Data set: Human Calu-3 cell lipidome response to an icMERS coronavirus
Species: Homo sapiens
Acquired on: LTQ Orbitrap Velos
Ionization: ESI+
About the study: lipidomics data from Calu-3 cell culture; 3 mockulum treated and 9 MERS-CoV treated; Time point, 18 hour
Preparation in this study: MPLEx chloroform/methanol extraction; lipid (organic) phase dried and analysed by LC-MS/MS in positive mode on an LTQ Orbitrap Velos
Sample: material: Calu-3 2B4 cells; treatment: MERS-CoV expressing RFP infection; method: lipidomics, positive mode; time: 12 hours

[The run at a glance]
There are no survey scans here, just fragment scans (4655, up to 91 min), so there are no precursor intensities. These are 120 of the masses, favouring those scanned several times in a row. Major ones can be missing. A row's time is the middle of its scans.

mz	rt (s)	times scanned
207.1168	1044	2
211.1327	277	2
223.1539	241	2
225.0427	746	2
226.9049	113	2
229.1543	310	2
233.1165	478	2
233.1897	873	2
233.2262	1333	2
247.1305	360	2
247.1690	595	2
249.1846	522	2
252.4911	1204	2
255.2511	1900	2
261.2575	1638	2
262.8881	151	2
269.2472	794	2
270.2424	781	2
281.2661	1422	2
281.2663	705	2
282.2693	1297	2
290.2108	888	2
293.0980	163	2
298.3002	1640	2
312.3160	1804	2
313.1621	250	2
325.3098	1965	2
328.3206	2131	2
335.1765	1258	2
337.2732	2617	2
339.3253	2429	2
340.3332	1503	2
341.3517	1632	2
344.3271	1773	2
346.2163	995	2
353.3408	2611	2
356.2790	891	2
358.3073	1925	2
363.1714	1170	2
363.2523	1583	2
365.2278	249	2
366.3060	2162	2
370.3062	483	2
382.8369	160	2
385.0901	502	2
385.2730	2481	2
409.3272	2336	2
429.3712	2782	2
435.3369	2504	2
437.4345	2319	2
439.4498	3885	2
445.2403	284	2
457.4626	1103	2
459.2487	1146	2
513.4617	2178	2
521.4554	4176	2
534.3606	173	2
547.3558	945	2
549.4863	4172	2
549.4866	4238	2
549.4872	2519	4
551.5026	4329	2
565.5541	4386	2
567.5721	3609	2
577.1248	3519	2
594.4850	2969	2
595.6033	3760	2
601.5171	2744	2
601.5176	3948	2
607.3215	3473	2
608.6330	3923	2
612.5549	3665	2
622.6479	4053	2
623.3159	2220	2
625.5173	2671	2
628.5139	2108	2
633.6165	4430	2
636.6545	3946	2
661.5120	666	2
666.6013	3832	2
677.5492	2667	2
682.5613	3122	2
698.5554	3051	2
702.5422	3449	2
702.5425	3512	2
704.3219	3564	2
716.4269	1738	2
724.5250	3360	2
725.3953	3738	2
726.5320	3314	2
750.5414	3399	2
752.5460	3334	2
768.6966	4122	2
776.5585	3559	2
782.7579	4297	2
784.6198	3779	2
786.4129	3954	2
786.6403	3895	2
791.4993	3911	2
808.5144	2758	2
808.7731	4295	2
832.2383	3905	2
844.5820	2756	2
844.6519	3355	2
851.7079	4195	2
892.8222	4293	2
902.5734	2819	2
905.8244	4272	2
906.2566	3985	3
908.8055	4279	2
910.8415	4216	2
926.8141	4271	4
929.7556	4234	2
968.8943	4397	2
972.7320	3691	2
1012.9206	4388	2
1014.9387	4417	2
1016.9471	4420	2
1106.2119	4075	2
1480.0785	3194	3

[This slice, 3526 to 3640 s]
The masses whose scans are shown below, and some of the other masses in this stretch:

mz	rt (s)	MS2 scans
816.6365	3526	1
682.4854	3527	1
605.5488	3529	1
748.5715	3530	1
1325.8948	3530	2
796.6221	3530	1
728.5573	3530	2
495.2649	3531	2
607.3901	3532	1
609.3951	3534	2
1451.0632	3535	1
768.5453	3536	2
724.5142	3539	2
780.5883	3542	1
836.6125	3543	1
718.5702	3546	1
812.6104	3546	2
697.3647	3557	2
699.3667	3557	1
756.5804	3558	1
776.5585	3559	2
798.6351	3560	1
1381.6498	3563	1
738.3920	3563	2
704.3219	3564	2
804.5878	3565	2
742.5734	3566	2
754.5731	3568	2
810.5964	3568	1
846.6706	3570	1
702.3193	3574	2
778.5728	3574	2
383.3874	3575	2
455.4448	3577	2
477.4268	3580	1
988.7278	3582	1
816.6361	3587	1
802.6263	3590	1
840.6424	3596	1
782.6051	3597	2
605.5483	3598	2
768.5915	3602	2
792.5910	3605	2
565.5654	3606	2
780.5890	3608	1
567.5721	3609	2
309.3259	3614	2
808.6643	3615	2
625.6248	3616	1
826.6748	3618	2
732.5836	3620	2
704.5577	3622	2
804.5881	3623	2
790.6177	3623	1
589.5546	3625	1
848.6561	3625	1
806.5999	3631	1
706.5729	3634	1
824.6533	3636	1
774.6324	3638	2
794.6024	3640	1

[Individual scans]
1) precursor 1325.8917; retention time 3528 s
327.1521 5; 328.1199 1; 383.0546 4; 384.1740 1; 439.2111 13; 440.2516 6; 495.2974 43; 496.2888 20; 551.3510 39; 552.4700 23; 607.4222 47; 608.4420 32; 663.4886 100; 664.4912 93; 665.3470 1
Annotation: Ion formula probably C84H127O8P2+. Another ion of the same compound would help confirm this. Much of the strong signal is not assigned to this ion.

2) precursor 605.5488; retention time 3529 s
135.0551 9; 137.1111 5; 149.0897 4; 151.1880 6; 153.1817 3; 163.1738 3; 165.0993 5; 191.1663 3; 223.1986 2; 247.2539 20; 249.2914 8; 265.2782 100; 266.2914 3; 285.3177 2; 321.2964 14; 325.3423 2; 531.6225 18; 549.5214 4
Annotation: Composition C39H73O4+; not identified further. A better scan would help confirm this. Much of the strong signal is not assigned to this ion.

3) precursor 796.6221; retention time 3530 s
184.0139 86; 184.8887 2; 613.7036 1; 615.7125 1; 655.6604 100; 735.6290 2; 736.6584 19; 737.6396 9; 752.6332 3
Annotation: Ion formula probably C46H87NO7P+. A better scan would help confirm this.

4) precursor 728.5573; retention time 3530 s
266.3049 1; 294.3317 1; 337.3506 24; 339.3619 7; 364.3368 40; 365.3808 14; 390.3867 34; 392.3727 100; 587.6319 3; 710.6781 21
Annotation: Ion formula probably C41H79NO7P+. A better scan would help confirm this. Much of the strong signal is not assigned to this ion.

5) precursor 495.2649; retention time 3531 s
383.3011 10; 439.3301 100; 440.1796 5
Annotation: Composition C30H40O4P+; not identified further. A better scan would help confirm this. Much of the strong signal is not assigned to this ion.

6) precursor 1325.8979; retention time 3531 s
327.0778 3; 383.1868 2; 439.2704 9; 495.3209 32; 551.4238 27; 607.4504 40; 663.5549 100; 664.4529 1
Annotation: Ion formula probably C84H127O8P2+. Another ion of the same compound would help confirm this. Much of the strong signal is not assigned to this ion.

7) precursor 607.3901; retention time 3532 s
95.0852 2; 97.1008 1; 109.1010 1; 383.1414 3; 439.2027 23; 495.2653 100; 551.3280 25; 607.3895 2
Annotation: Ion C38H56O4P+, likely [M+H]+ of C38H55O4P; structure open.
Annotated peaks: 607.3895 C38H56O4P+ precursor; 551.3280 C34H48O4P+ (loss of C4H8); 495.2653 C30H40O4P+; 439.2027 C26H32O4P+
Structure candidates for C38H55O4P [M+H]+, most likely first: CC(C)(C)c1ccc(OP(=O)(Oc2ccc(C(C)(C)C)cc2C(C)(C)C)Oc2ccc(C(C)(C)C)cc2C(C)(C)C)cc1 (in silico): 16%; (2-tert-butylphenyl) bis(2,4-ditert-butylphenyl) phosphate, CC(C)(C)c1ccc(OP(=O)(Oc2ccccc2C(C)(C)C)Oc2ccc(C(C)(C)C)cc2C(C)(C)C)c(C(C)(C)C)c1: 4%; something else: 80%

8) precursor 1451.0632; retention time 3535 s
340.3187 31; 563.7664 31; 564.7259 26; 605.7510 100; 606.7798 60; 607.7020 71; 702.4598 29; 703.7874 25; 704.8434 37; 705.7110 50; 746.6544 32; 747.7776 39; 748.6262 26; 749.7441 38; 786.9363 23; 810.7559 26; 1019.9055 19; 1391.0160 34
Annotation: Ion formula probably C79H154NO17P2+. Much of the strong signal is not assigned to this ion.

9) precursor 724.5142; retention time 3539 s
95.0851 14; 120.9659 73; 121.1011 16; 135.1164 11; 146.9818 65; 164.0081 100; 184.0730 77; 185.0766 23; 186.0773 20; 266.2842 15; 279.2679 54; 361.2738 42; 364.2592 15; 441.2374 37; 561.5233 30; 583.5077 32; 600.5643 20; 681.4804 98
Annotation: By mass alone: 135.1164 C10H15+, 121.1011 C9H13+, 95.0851 C7H11+.

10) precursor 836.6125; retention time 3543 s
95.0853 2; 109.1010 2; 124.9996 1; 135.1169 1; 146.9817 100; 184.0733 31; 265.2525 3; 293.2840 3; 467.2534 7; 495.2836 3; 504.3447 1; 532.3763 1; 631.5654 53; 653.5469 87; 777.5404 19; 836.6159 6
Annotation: Ion C46H88NNaO8P+, likely [M+Na]+ of C46H88NO8P; structure open. Likely class: Glycerophospholipids. A better scan would help confirm this.
Annotated peaks: 836.6159 C46H88NNaO8P+ precursor; 777.5404 C43H79NaO8P+ (loss of C3H9N); 467.2534 C23H41NaO6P+; 146.9817 C2H5NaO4P+

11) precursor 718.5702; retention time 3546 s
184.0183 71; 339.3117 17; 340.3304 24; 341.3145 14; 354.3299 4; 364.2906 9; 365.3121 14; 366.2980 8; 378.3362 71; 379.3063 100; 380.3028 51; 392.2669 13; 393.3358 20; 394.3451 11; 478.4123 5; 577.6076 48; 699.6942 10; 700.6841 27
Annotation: Ion formula probably C40H81NO7P+. A better scan would help confirm this.

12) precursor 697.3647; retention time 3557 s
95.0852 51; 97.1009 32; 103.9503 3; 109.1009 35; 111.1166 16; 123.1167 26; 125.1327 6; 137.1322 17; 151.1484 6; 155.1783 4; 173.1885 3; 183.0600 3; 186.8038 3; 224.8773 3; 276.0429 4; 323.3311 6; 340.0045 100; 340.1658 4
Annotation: By mass alone: 151.1484 C11H19+, 137.1322 C10H17+, 125.1327 C9H17+, 123.1167 C9H15+, 111.1166 C8H15+, 109.1009 C8H13+, 97.1009 C7H13+, 95.0852 C7H11+.

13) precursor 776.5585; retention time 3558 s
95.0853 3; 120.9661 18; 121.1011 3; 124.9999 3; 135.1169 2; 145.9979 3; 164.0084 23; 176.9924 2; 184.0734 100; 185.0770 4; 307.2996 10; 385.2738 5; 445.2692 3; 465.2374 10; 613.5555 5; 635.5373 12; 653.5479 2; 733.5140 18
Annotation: Ion formula probably C43H80NNaO7P+. Another ion of the same compound would help confirm this.
Annotated peaks: 733.5140 C41H75NaO7P+ (loss of C2H5N); 613.5555 C41H73O3+; 465.2374 C23H39NaO6P+; 385.2738 C25H37O3+; 307.2996 C21H39O+; 164.0084 C2H8NNaO4P+

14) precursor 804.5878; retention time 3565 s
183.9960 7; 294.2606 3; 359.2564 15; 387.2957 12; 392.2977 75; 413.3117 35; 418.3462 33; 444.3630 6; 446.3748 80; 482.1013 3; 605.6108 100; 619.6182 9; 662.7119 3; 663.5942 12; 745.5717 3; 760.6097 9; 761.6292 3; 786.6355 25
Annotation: Ion formula probably C47H83NO7P+.
Annotated peaks: 619.6182 C45H79+; 446.3748 C25H53NO3P+; 418.3462 C30H44N+; 359.2564 C23H35O3+

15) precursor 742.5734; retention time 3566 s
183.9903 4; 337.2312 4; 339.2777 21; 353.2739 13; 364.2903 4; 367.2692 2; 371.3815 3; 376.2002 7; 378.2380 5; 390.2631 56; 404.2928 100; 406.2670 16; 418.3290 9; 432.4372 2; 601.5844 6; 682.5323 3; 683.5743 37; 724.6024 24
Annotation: Ion formula probably C42H81NO7P+.
Annotated peaks: 683.5743 C41H80O5P+ (loss of CHNO2); 404.2928 C21H43NO4P+; 390.2631 C23H36NO4+

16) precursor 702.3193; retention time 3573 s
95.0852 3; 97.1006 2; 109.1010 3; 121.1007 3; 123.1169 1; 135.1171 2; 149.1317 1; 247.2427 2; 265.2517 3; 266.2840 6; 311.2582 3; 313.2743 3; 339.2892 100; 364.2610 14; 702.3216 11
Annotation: Ranked ion formulas (unconfirmed): C29H52NO18+, score 0.13.

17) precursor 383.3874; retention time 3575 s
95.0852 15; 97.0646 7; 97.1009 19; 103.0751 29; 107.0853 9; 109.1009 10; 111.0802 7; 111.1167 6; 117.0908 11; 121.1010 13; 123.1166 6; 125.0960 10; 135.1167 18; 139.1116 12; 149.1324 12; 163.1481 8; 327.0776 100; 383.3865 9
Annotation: Ion C25H51O2+, likely [M+H]+ of C25H50O2; structure open.
Annotated peaks: 383.3865 C25H51O2+ precursor; 163.1481 C12H19+; 149.1324 C11H17+; 139.1116 C9H15O+; 135.1167 C10H15+; 125.0960 C8H13O+; 123.1166 C9H15+; 121.1010 C9H13+; 117.0908 C6H13O2+; 111.1167 C8H15+; 111.0802 C7H11O+; 109.1009 C8H13+; 107.0853 C8H11+; 103.0751 C5H11O2+; 97.1009 C7H13+; 97.0646 C6H9O+; 95.0852 C7H11+
Structure candidates for C25H50O2 [M+H]+, most likely first: Methyl tetracosanoate, CCCCCCCCCCCCCCCCCCCCCCCC(=O)OC: 38%; something else: 62%

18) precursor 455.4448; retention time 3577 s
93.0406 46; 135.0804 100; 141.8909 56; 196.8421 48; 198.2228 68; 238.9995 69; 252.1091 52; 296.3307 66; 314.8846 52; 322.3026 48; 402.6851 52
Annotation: Ion formula probably C29H59O3+. A better scan would help confirm this.

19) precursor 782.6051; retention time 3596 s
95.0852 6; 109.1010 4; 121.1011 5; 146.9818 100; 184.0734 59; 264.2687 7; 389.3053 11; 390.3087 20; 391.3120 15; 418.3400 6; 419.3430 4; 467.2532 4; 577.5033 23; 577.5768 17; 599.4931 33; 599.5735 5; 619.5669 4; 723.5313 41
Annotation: Ion formula probably C45H85NO7P+. A better scan would help confirm this.

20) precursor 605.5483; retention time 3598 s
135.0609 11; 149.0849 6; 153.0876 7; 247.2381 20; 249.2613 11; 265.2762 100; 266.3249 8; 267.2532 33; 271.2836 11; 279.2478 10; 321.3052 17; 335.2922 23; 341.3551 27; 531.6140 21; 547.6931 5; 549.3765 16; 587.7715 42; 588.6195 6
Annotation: Composition C39H73O4+; not identified further. A better scan would help confirm this. Much of the strong signal is not assigned to this ion.

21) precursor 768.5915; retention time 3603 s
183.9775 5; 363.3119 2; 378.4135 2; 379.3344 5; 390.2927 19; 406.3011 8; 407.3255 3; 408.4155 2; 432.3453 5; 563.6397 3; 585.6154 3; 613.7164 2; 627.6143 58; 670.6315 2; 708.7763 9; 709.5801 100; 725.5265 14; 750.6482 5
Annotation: Ion formula probably C44H83NO7P+. A better scan would help confirm this.

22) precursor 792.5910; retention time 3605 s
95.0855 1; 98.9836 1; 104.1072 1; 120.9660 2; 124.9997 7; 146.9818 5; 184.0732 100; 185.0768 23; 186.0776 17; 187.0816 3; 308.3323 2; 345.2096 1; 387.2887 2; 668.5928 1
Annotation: Ion C46H83NO7P+, likely [M+H]+ of C46H82NO7P; structure open.
Annotated peaks: 184.0732 C5H15NO4P+; 124.9997 C2H6O4P+

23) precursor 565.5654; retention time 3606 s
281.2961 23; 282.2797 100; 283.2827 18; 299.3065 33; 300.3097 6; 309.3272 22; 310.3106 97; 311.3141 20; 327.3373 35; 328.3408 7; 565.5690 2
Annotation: [M+H]+ of C36H72N2O2; probably N-[2-(hexadecanoylamino)ethyl]octadecanamide, CCCCCCCCCCCCCCCCCC(=O)NCCNC(=O)CCCCCCCCCCCCCCC or a near isomer. Likely class: Fatty Acyls.
Annotated peaks: 565.5690 C36H73N2O2+ precursor; 327.3373 C20H43N2O+; 310.3106 C20H40NO+; 309.3272 C20H41N2+; 299.3065 C18H39N2O+; 282.2797 C18H36NO+; 281.2961 C18H37N2+

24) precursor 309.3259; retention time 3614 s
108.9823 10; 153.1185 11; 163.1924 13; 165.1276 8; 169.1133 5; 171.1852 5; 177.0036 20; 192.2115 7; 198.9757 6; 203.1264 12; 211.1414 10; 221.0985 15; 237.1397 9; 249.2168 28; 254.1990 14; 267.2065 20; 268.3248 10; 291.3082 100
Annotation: By mass alone: 171.1852 C10H23N2+.

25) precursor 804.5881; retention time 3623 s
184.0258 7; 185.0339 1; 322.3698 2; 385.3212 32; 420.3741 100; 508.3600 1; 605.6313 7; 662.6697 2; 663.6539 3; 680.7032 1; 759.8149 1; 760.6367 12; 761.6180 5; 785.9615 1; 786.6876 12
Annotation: Composition C47H83NO7P+; not identified further. Likely class: Glycerophospholipids. A better scan would help confirm this.

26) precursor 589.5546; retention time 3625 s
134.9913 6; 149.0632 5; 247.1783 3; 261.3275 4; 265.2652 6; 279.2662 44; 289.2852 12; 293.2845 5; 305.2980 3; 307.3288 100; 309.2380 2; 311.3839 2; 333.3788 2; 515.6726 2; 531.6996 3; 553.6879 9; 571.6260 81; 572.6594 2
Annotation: Composition C39H73O3+; not identified further. A better scan would help confirm this.

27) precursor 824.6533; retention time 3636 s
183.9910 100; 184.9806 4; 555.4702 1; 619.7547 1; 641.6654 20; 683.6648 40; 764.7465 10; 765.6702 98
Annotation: Ion formula probably C48H91NO7P+. A better scan would help confirm this.

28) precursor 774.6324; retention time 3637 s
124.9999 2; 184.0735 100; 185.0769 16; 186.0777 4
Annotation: Tentatively the lipid PC O-36:1 (C44H88NO7P, [M+H]+). Another ion of the same compound would help confirm this.
Annotated peaks: 184.0735 C5H15NO4P+

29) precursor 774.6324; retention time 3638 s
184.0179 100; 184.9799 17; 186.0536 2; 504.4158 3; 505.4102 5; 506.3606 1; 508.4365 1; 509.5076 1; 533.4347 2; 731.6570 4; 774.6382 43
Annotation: Ion formula probably C44H89NO7P+. Another ion of the same compound would help confirm this. Much of the strong signal is not assigned to this ion.

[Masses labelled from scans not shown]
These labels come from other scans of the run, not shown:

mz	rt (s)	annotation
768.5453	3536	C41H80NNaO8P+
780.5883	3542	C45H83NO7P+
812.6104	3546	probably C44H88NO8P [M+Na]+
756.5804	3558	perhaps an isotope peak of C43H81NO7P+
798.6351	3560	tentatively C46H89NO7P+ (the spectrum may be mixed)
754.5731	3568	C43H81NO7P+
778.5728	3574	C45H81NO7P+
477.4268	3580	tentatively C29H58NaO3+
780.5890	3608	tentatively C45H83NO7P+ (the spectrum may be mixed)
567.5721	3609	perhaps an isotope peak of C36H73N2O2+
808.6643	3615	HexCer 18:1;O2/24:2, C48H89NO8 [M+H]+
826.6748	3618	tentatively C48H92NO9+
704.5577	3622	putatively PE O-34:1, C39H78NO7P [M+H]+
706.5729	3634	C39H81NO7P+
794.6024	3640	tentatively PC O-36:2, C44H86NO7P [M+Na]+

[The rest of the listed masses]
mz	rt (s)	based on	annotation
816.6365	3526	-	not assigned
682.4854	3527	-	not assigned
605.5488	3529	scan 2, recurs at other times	probably C39H73O4+ (the spectrum may be mixed) (perhaps background, or a peak's tail)
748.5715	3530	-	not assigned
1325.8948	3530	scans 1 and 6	tentatively C84H127O8P2+ (the spectrum may be mixed)
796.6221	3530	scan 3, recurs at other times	tentatively C46H87NO7P+ (perhaps background, or a peak's tail)
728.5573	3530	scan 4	tentatively C41H79NO7P+ (the spectrum may be mixed)
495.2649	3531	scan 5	probably C30H40O4P+ (the spectrum may be mixed)
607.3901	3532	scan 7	probably C38H55O4P [M+H]+
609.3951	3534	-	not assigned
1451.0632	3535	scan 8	tentatively C79H154NO17P2+ (the spectrum may be mixed)
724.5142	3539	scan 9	not assigned
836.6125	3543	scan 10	probably C46H88NO8P [M+Na]+
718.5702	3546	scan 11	tentatively C40H81NO7P+
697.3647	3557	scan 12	not assigned
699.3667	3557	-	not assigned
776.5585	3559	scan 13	tentatively C43H80NNaO7P+
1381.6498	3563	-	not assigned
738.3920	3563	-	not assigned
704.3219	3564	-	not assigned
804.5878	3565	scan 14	tentatively C47H83NO7P+
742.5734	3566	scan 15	tentatively C42H81NO7P+
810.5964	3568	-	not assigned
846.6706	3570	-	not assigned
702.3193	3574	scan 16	not assigned
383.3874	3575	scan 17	probably C25H50O2 [M+H]+
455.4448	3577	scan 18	tentatively C29H59O3+
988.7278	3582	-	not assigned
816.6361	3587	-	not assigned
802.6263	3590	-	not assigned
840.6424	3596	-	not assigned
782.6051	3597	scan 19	tentatively C45H85NO7P+
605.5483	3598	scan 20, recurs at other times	probably C39H73O4+ (the spectrum may be mixed) (perhaps background, or a peak's tail)
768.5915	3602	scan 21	tentatively C44H83NO7P+
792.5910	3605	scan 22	probably C46H82NO7P [M+H]+
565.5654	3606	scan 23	likely N-[2-(hexadecanoylamino)ethyl]octadecanamide or an isomer, C36H72N2O2 [M+H]+, usually a lab contaminant
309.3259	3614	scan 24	not assigned
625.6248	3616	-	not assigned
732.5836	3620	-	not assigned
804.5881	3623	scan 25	probably C47H83NO7P+
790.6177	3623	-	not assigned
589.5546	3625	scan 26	probably C39H73O3+
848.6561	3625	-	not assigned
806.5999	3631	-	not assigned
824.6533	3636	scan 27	tentatively C48H91NO7P+
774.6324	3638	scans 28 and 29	tentatively PC O-36:1, C44H88NO7P [M+H]+